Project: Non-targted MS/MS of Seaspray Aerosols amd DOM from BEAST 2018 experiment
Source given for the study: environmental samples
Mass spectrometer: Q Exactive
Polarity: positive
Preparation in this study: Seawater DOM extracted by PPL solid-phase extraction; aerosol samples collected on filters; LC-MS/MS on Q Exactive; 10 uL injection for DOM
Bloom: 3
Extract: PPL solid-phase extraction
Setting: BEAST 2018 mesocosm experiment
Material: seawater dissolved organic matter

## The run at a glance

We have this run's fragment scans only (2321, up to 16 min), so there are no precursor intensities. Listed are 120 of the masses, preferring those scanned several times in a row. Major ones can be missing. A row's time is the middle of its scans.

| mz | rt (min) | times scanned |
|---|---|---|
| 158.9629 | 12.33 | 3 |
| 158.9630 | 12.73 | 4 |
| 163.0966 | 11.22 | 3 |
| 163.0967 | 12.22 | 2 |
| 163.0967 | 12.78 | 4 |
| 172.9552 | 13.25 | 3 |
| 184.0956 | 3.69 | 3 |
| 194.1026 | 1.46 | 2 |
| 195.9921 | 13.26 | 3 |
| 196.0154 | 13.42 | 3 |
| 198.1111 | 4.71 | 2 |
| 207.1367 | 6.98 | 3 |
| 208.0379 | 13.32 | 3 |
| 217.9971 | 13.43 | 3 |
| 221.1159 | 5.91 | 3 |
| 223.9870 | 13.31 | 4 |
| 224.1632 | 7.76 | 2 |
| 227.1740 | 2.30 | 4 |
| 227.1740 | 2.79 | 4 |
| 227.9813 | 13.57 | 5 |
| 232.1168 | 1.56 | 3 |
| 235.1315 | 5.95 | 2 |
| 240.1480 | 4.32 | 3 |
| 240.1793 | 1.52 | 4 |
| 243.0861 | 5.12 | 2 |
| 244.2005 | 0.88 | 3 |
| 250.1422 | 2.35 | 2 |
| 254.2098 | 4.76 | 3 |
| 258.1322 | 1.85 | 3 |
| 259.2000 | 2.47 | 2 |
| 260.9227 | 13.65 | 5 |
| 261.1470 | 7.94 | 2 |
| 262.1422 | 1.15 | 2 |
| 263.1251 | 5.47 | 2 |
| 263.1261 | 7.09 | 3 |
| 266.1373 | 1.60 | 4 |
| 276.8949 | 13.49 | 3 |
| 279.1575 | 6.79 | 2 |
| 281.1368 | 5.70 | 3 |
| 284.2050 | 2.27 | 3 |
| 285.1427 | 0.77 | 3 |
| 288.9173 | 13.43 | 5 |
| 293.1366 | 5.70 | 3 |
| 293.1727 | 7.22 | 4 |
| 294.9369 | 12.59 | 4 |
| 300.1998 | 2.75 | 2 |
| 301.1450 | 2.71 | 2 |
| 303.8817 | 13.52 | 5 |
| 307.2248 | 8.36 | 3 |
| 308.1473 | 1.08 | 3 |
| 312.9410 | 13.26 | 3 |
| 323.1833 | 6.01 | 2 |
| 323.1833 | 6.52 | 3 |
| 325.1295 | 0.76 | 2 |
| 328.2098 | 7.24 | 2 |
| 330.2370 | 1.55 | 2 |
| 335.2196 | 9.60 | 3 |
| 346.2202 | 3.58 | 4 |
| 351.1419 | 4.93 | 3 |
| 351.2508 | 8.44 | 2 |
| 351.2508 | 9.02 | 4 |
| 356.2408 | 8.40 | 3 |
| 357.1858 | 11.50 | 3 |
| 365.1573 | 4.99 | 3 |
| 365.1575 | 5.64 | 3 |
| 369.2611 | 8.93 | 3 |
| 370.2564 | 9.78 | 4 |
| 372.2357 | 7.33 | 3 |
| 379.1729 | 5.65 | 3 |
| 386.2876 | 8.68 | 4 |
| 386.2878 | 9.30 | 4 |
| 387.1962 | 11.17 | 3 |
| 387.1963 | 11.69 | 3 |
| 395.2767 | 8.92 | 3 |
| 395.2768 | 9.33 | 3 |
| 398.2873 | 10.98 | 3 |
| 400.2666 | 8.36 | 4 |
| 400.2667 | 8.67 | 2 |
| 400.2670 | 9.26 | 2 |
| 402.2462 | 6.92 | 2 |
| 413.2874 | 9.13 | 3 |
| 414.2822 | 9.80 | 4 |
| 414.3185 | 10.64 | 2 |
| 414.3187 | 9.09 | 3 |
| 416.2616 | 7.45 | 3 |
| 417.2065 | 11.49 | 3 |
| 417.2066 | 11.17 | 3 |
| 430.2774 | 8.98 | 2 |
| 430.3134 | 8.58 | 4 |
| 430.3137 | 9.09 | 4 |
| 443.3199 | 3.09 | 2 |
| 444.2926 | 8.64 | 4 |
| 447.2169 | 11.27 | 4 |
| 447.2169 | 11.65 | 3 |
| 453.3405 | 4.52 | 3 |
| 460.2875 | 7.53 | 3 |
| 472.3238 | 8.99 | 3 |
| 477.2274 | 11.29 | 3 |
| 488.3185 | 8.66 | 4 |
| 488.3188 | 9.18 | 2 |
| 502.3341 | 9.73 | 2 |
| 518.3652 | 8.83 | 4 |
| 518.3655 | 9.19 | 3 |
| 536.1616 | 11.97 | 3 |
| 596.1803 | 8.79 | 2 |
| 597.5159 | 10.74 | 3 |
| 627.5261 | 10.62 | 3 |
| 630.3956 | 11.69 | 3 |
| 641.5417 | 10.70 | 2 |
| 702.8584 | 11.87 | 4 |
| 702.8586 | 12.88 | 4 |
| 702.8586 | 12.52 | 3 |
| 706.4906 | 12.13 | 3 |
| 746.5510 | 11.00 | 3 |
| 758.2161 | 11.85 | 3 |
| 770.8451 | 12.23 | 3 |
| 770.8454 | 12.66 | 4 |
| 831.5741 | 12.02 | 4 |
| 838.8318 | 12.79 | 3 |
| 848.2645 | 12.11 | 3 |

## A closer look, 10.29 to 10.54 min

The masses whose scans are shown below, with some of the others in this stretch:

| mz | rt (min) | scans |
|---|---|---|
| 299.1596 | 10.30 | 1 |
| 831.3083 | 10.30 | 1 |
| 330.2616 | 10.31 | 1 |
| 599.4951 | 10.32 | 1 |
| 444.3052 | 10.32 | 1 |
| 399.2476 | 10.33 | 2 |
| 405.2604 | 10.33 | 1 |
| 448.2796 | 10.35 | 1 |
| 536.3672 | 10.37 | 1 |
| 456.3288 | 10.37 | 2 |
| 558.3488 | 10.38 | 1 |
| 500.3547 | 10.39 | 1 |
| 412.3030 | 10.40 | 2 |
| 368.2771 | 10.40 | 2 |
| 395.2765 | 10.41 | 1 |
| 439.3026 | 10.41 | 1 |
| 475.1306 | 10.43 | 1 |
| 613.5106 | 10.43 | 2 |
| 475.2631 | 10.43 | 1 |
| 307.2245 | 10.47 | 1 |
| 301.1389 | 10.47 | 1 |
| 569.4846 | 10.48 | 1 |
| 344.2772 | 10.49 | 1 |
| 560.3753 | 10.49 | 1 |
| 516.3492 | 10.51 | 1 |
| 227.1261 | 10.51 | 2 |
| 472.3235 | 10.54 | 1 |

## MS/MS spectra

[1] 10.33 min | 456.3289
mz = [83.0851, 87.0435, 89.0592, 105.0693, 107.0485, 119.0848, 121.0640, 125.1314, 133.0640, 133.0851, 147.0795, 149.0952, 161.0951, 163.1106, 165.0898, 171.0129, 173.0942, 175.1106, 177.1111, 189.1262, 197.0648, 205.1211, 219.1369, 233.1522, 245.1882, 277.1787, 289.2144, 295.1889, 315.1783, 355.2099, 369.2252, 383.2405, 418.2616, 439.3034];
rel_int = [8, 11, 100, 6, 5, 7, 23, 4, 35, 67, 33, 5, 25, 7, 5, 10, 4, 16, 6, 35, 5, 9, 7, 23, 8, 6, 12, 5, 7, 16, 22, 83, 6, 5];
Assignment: Fragment formulas: 383.2405 C21H35O6+, 189.1262 C13H17O+, 133.0640 C9H9O+. Likely formula C25H42O6 ([M+NH4]+, ion C25H46NO6+). Class: Benzene and substituted derivatives.

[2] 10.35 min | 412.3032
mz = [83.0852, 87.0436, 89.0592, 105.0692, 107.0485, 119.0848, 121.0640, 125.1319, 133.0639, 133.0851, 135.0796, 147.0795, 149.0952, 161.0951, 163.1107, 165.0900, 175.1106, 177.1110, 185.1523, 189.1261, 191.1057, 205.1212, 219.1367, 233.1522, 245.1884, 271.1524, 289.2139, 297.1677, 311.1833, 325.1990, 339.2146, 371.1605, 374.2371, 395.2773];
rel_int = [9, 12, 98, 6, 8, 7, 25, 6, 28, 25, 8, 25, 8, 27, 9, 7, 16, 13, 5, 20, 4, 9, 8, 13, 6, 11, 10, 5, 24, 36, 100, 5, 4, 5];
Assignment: Assigned ions: 339.2146 C19H31O5+, 325.1990 C18H29O5+, 161.0951 C11H13O+, 147.0795 C10H11O+, 133.0639 C9H9O+, 121.0640 C8H9O+. Ion formula C23H42NO5+; adduct and structure open.

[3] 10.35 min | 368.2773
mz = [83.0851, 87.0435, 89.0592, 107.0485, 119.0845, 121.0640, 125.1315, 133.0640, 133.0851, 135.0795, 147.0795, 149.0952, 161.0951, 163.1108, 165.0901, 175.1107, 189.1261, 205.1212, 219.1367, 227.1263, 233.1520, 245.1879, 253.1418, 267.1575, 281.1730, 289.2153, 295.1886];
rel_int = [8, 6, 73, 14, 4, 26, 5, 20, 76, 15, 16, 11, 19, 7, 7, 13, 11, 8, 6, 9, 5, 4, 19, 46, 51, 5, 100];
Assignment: Assigned product ions: 295.1886 C17H27O4+, 281.1730 C16H25O4+, 267.1575 C15H23O4+, 253.1418 C14H21O4+, 133.0640 C9H9O+, 121.0640 C8H9O+. Likely formula C21H34O4 ([M+NH4]+, ion C21H38NO4+).

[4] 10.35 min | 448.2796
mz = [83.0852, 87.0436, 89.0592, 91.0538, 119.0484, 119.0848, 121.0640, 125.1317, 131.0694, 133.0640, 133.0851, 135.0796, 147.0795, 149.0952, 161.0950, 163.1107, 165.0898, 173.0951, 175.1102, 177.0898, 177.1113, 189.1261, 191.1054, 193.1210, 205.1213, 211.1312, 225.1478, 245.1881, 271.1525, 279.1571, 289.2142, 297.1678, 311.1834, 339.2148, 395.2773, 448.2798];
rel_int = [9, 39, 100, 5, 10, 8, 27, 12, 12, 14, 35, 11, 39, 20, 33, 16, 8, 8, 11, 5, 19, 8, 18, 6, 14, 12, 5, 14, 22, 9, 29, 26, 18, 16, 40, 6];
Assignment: Candidate ion formulas, none certain: C22H43NO6P+ 0.69. Top candidate: [M+H]+ of C22H42NO6P. Under C22H43NO6P+: assigned ions: 289.2142 C19H29O2+, 161.0950 C11H13O+, 147.0795 C10H11O+, 87.0436 C4H7O2+.

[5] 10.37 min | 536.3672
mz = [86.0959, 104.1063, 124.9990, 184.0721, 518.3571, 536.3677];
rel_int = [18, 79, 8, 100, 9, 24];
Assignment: Assigned product ions: 518.3571 C27H53NO6P+, 184.0721 C5H15NO4P+, 124.9990 C2H6O4P+, 104.1063 C5H14NO+, 86.0959 C5H12N+. Lipid: LPC 19:1 (C27H54NO7P, [M+H]+). Double-bond position and branching are not determined.

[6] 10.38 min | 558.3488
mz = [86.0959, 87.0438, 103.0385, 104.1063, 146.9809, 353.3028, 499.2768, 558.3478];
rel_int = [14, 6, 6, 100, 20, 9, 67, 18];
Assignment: Comes out with scan 5, and together they fit one molecule, C27H54NO7P, as [M+H]+ there and [M+Na]+ here. Losses from the precursor: C3H9N to 499.2768. Assigned ions: 499.2768 C24H45NaO7P+, 146.9809 C2H5NaO4P+, 104.1063 C5H14NO+. Tentatively the lipid LPC 19:1 (C27H54NO7P, [M+Na]+).

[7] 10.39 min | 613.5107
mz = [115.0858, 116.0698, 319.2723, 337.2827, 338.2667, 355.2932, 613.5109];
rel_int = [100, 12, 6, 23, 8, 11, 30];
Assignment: Likely formula C35H68N2O6 ([M+H]+, ion C35H69N2O6+). Class: Carboxylic acids and derivatives.
Ranked candidates for C35H68N2O6 [M+H]+:
CC(C)CCCCCCCCCC(O)CC(=O)OC(CCCCCCCCCC(C)C)CC(=O)NC(CCCN)C(=O)O (in silico): 13%
other: 87%

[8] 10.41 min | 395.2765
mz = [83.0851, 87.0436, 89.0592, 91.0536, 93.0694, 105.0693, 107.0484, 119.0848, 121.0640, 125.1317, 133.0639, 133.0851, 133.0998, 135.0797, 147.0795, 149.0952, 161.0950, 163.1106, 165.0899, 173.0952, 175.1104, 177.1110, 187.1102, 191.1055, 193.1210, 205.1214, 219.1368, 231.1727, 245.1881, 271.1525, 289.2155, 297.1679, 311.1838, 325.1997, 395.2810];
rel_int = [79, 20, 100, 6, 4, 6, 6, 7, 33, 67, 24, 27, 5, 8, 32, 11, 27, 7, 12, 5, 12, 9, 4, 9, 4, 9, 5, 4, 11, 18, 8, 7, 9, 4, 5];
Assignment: Ion formula C23H39O5+; adduct and structure open.

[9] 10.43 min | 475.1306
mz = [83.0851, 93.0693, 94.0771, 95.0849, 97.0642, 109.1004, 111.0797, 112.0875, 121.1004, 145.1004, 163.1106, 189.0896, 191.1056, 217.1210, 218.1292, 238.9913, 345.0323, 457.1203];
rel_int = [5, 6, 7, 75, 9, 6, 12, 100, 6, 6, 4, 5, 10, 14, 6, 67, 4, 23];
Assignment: Losses from the precursor: H2O to 457.1203. Fragments with one fitting formula: 121.1004 C9H13+, 111.0797 C7H11O+, 97.0642 C6H9O+, 95.0849 C7H11+, 93.0693 C7H9+. Candidate ion formulas, none certain: C22H23N2O10+ 0.30.

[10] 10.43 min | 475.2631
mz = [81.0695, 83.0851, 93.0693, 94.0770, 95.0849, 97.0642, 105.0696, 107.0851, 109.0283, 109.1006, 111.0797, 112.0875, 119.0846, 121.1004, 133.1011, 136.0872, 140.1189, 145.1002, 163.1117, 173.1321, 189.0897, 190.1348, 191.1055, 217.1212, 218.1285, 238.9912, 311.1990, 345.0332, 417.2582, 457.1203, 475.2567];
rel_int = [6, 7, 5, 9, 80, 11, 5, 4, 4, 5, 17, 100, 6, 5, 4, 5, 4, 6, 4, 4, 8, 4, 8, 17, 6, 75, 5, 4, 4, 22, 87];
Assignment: Fragments with one fitting formula: 119.0846 C9H11+, 111.0797 C7H11O+, 97.0642 C6H9O+, 95.0849 C7H11+, 83.0851 C6H11+.

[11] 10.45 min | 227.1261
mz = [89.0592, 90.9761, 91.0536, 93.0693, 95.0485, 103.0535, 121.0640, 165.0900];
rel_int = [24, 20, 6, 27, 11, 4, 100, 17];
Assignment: Likely formula C12H18O4 ([M+H]+, ion C12H19O4+).
Ranked candidates for C12H18O4 [M+H]+:
2-[2-(2-phenoxyethoxy)ethoxy]ethanol, OCCOCCOCCOc1ccccc1: 42%
other: 58%

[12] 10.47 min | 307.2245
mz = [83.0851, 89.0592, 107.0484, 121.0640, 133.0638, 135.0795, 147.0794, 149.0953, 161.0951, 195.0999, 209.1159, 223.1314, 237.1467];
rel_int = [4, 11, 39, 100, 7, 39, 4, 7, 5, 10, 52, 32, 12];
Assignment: Fragment formulas: 209.1159 C12H17O3+, 121.0640 C8H9O+. Ion formula C19H31O3+; adduct and structure open.

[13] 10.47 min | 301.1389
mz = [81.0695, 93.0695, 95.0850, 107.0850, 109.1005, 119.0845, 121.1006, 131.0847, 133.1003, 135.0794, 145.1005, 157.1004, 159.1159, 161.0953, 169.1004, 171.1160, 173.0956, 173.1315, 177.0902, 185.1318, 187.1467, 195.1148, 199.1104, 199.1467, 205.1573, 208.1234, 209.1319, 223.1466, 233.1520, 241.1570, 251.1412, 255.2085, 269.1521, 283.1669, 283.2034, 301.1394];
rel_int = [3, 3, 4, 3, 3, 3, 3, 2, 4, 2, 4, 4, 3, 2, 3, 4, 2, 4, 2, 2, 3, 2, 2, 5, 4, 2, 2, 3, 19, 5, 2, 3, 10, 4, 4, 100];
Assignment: Likely formula C16H22O4 ([M+Na]+, ion C16H22NaO4+).

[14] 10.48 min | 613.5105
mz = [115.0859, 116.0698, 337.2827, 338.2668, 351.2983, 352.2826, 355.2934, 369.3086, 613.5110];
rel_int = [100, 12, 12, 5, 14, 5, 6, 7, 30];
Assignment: Likely formula C35H68N2O6 ([M+H]+, ion C35H69N2O6+). Class: Carboxylic acids and derivatives.
Ranked candidates for C35H68N2O6 [M+H]+:
CCCCCCCCCCCCCC(O)CC(=O)OC(CCCCCCCCCCC)CC(=O)NC(CCCN)C(=O)O (in silico): 20%
other: 80%

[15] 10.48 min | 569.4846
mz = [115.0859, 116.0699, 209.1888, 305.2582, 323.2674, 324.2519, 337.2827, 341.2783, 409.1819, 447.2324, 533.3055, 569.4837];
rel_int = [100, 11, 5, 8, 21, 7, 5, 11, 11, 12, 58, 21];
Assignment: Fragment formulas: 341.2783 C19H37N2O3+, 337.2827 C20H37N2O2+, 324.2519 C19H34NO3+, 323.2674 C19H35N2O2+, 116.0699 C5H10NO2+, 115.0859 C5H11N2O+. Tentatively CCCCCCCCCCCCCCC(=O)OC(CCCCCC)CCCCCC(=O)NC(CCCN)C(=O)O or a related isomer (C33H64N2O5, [M+H]+). Class: Carboxylic acids and derivatives.

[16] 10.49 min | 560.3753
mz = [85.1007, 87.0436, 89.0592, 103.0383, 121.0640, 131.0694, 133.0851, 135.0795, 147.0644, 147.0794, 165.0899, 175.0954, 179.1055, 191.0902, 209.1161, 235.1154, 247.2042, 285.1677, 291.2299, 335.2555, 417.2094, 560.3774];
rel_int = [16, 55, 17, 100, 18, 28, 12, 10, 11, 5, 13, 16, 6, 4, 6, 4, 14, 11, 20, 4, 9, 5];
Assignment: Tentatively CCCCCCCCCc1ccc(OCCOCCOCCOCCOCCOCCOCC(=O)O)cc1 or a related isomer (C29H50O9, [M+NH4]+).
Ranked candidates for C29H50O9 [M+NH4]+:
CCCCCCCCCc1ccc(OCCOCCOCCOCCOCCOCCOCC(=O)O)cc1: 36%
CCC(C)CCC(CC)c1ccc(OCCOCCOCCOCCOCCOCCOCC(=O)O)cc1: 8%
other: 56%

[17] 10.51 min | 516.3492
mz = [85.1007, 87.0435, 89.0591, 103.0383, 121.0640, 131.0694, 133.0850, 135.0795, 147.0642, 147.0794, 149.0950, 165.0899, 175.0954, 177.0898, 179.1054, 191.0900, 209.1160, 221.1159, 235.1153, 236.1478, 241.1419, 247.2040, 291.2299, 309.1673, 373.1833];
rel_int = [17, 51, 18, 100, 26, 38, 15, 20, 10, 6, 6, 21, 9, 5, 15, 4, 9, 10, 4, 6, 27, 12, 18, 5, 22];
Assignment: Fragment formulas: 103.0383 C4H7O3+, 87.0435 C4H7O2+. Tentatively CCCCCCCCCc1ccc(OCCOCCOCCOCCOCCOCC(=O)O)cc1 or a related isomer (C27H46O8, [M+NH4]+).
Ranked candidates for C27H46O8 [M+NH4]+:
CCCCCCCCCc1ccc(OCCOCCOCCOCCOCCOCC(=O)O)cc1: 42%
CCC(C)CCC(CC)c1ccc(OCCOCCOCCOCCOCCOCC(=O)O)cc1: 8%
other: 50%

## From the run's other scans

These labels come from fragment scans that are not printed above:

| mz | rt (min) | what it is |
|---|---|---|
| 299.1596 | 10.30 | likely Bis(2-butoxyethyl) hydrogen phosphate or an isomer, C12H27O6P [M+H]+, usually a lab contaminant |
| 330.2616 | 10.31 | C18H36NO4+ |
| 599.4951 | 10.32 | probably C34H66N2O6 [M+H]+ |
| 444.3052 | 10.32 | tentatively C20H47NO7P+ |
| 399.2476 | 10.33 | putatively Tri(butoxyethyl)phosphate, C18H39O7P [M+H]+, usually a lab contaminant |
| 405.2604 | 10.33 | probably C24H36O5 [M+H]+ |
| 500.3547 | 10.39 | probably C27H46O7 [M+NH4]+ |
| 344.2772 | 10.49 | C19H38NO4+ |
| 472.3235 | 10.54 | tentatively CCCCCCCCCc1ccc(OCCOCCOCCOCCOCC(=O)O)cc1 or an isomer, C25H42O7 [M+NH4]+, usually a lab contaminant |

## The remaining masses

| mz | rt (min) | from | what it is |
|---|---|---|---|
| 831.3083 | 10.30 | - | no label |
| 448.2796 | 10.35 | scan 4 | no label |
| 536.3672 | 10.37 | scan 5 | LPC 19:1, C27H54NO7P [M+H]+ |
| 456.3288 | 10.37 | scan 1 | probably C25H42O6 [M+NH4]+ |
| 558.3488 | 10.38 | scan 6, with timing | probably [M+Na]+ of the molecule that gives 536.3672 (LPC 19:1) |
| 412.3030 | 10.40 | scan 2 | C23H42NO5+ |
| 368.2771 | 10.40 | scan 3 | probably C21H34O4 [M+NH4]+ |
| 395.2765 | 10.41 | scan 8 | C23H39O5+ |
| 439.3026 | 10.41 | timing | probably [M+H]+ of the molecule that gives 456.3288 (C25H42O6) |
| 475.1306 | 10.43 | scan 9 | no label |
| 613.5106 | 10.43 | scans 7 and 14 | probably C35H68N2O6 [M+H]+ |
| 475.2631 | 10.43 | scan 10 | no label |
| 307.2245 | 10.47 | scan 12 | C19H31O3+ |
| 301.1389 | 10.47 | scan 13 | probably C16H22O4 [M+Na]+ |
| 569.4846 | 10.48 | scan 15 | tentatively CCCCCCCCCCCCCCC(=O)OC(CCCCCC)CCCCCC(=O)NC(CCCN)C(=O)O or an isomer, C33H64N2O5 [M+H]+ |
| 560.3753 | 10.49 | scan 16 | tentatively CCCCCCCCCc1ccc(OCCOCCOCCOCCOCCOCCOCC(=O)O)cc1 or an isomer, C29H50O9 [M+NH4]+, usually a lab contaminant |
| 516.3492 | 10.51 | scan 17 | tentatively CCCCCCCCCc1ccc(OCCOCCOCCOCCOCCOCC(=O)O)cc1 or an isomer, C27H46O8 [M+NH4]+, usually a lab contaminant |
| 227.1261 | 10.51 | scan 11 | probably C12H18O4 [M+H]+ |

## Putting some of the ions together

- At 10.37 min, 2 masses probably come from one molecule, LPC 19:1 (C27H54NO7P): 536.3672 [M+H]+ and 558.3488 [M+Na]+.
- At 10.37 min, 2 masses probably come from one molecule, C25H42O6: 456.3288 [M+NH4]+ and 439.3026 [M+H]+.